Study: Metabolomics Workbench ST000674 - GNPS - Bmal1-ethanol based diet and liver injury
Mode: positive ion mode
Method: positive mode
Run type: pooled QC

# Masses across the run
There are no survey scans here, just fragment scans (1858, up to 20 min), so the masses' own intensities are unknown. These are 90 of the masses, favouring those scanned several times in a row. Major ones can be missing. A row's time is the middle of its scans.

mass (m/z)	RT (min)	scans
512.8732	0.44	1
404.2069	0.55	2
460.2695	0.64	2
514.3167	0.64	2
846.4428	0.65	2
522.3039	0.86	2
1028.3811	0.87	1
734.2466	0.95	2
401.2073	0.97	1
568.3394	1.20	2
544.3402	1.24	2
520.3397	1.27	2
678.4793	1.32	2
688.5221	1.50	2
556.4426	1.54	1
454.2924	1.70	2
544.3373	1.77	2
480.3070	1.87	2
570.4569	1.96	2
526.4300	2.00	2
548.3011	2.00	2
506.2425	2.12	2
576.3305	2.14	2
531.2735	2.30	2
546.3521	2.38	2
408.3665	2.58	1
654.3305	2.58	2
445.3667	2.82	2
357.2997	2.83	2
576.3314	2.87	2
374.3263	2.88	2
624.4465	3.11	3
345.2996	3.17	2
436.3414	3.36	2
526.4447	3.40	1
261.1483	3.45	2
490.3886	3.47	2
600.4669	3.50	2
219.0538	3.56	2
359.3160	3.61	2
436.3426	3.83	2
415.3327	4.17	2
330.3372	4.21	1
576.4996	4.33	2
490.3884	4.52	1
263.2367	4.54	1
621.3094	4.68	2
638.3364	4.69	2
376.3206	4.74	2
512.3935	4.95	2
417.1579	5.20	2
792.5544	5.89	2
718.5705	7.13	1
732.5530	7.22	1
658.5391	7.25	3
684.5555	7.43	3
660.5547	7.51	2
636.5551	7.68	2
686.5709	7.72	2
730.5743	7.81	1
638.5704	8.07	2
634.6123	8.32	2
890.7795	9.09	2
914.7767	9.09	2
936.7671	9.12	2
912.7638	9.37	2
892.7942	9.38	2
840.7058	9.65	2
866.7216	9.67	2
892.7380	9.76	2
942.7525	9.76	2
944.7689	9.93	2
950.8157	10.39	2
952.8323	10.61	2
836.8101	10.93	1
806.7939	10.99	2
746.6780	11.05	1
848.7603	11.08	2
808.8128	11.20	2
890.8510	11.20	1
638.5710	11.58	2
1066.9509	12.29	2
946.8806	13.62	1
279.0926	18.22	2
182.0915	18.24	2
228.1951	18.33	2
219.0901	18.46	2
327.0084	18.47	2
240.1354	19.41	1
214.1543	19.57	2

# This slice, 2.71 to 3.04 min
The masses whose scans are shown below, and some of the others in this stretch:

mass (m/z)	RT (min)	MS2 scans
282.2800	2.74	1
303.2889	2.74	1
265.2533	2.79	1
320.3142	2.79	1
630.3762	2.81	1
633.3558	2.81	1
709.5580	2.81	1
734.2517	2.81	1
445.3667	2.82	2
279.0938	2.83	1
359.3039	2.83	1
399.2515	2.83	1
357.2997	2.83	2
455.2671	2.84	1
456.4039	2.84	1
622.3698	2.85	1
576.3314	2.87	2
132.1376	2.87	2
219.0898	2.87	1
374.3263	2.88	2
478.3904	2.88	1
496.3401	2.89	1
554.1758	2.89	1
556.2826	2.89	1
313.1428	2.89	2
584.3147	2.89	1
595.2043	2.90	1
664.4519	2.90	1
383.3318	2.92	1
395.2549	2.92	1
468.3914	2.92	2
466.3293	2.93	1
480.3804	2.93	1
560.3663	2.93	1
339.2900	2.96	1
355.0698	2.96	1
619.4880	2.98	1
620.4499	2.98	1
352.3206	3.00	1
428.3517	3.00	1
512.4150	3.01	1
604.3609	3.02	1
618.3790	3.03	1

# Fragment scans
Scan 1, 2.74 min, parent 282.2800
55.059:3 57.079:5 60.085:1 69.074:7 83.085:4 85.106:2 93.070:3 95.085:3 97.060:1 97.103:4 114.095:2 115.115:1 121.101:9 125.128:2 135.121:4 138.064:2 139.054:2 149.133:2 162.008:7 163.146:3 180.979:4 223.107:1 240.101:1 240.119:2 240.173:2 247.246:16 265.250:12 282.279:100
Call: Tentative composition C18H36NO+.

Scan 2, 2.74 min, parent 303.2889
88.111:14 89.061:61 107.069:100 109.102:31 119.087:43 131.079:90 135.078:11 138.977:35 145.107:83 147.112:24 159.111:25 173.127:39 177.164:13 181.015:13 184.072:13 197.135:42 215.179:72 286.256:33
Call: Tentative composition C18H39O3+. This ion alone may not settle the call.

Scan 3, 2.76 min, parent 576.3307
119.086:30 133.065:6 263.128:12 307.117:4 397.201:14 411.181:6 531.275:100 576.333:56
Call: Mass differences fit C2H7N to 531.275. Low-mass fragments fit 119.086 C9H11+. No confident formula. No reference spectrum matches.

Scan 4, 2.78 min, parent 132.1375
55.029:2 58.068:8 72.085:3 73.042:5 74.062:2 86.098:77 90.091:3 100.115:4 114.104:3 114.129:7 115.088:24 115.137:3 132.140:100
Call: Tentative composition C7H18NO+. The call may need more than this one scan. Some main peaks are unassigned, so the spectrum may be mixed.

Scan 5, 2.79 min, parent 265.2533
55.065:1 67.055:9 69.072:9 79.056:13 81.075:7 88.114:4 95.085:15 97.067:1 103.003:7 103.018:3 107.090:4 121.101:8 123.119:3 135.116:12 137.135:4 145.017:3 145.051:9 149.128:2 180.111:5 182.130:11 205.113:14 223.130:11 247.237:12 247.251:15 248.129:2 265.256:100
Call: Low-mass fragments fit 121.101 C9H13+, 67.055 C5H7+. No confident formula. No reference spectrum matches.

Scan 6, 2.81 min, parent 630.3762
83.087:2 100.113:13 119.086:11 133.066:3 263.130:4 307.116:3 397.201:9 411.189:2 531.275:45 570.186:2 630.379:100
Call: Candidate ion formulas, none certain: C32H57NO9P+ 0.51. The first would be C32H56NO9P as [M+H]+. If C32H57NO9P+: fragment formulas: 397.201 C17H34O8P+, 307.116 C9H24O9P+, 133.066 C9H9O+, 119.086 C9H11+, 100.113 C6H14N+. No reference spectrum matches.

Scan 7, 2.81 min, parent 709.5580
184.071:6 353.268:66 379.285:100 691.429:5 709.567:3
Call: Candidate ion formulas, none certain: C40H78NaO8+ 0.24. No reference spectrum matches.

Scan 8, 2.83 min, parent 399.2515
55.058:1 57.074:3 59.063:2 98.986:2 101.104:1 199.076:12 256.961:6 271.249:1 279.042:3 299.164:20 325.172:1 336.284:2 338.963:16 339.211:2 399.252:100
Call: Likely Tri(butoxyethyl)phosphate, CCCCOCCOP(=O)(OCCOCCCC)OCCOCCCC (C18H39O7P, [M+H]+).

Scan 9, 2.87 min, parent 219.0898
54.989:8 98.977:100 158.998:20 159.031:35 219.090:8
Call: Reads as metal adduct ion.

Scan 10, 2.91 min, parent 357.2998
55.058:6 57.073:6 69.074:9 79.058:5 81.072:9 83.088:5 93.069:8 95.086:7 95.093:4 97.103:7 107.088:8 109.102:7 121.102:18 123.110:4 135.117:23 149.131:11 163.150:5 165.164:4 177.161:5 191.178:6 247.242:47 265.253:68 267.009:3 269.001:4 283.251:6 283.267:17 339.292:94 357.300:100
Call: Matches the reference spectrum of MG 18:1: C21H40O4, ion [M+H]+. Compound class: monoacylglycerol.
Fragment ions: 95.086: C7H11+ | 109.102: C8H13+ | 121.102: C9H13+ | 135.117: C10H15+ | 165.164: C12H21+ (loss of C9H20O4) | 247.242: C18H31+ | 265.253: C18H33O+ (loss of C3H8O3) | 357.300: C21H41O4+ precursor

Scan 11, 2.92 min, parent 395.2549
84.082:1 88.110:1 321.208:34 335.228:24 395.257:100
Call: Composition C21H40KO4+; not identified further. This ion alone may not settle the call.

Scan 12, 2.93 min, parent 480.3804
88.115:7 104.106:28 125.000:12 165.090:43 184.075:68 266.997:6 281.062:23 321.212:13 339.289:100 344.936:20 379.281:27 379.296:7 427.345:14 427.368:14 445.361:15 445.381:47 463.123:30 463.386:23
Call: Tentative composition C25H55NO5P+.

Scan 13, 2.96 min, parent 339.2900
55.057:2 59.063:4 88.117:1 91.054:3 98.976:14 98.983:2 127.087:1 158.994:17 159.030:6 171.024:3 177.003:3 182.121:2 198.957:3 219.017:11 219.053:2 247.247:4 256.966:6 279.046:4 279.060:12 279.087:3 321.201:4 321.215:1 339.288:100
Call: Composition C21H39O3+; not identified further. May be an in-source fragment.

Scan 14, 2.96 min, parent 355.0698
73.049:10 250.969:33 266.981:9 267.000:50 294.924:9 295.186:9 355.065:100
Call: Reads as siloxane background ion.

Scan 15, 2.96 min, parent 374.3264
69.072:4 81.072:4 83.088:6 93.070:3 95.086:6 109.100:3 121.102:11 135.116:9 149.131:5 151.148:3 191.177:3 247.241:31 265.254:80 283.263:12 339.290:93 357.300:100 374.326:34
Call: Appears at about the same time as scan 10, and together they fit one molecule, C21H40O4, as [M+H]+ there and [M+NH4]+ here. Lipid MG 18:1 (C21H40O4, [M+NH4]+); chains and positions are not fixed.
Fragment ions: 95.086: C7H11+ | 121.102: C9H13+ | 135.116: C10H15+ | 265.254: C18H33O+ | 283.263: C18H35O2+ (loss of C3H9NO2) | 339.290: C21H39O3+ (loss of H2O + NH3) | 357.300: C21H41O4+ (loss of NH3) | 374.326: C21H44NO4+ precursor

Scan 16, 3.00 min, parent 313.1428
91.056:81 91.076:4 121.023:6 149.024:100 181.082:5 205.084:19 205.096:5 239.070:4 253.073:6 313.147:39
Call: C19H21O4+; most likely C19H20O4 as [M+H]+. No structure assigned. Class: Benzene and substituted derivatives. This scan alone may not settle the call.
Chance of each structure for C19H20O4 [M+H]+: 0.40 Benzyl butyl phthalate, CCCCOC(=O)c1ccccc1C(=O)OCc1ccccc1 | 0.18 Neopentyl glycol dibenzoate, CC(C)(COC(=O)c1ccccc1)COC(=O)c1ccccc1 | 0.42 not listed
Fragment ions: 149.024: C8H5O3+ (loss of C11H16O) | 313.147: C19H21O4+ precursor

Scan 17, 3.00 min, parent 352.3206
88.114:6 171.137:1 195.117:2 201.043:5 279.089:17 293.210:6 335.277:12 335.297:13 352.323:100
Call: Tentative composition C22H42NO2+.

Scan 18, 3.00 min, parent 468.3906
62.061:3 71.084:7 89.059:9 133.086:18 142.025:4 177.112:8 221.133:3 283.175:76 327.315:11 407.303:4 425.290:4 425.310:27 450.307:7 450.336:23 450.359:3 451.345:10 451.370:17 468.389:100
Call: Low-mass fragments fit 133.086 C6H13O3+, 89.059 C4H9O2+. No confident formula. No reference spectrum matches.

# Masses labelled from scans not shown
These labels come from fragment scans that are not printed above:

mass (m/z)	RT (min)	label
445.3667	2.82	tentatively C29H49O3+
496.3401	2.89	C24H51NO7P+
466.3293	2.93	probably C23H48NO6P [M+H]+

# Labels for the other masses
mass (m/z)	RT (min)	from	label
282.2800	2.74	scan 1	tentatively C18H36NO+
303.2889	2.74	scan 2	tentatively C18H39O3+
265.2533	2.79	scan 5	unassigned
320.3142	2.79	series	probably an ethoxylated polymer, one of a series 44.026 Da apart in neutral mass
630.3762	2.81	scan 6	unassigned
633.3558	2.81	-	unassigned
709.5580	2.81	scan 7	unassigned
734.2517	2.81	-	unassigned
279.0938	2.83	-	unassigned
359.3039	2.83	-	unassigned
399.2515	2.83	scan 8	likely Tri(butoxyethyl)phosphate, C18H39O7P [M+H]+, usually a lab contaminant
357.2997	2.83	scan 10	putatively MG 18:1, C21H40O4 [M+H]+
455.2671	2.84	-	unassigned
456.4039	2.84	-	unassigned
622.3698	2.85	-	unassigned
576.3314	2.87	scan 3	unassigned
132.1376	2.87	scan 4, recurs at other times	tentatively C7H18NO+ (the spectrum may be mixed) (perhaps background, or a peak's tail)
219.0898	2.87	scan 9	probably a metal adduct ion
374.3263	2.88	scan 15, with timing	probably [M+NH4]+ of the molecule that gives 357.2997 (putatively MG 18:1)
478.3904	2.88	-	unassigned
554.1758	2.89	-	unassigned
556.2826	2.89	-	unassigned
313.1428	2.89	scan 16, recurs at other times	probably C19H20O4 [M+H]+ (perhaps background, or a peak's tail)
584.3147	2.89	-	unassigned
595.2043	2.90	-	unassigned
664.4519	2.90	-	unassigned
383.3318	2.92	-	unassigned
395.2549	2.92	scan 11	probably C21H40KO4+
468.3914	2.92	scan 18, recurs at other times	unassigned (perhaps background, or a peak's tail)
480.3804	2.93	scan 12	tentatively C25H55NO5P+
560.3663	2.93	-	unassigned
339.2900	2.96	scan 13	probably C21H39O3+
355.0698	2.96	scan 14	probably a siloxane background ion
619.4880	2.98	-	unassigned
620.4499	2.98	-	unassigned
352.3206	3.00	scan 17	tentatively C22H42NO2+
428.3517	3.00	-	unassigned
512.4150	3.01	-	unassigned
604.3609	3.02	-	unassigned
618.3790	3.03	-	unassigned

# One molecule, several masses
- At 2.83 min, 2 masses probably come from one molecule, putatively MG 18:1 (C21H40O4): 357.2997 [M+H]+ and 374.3263 [M+NH4]+.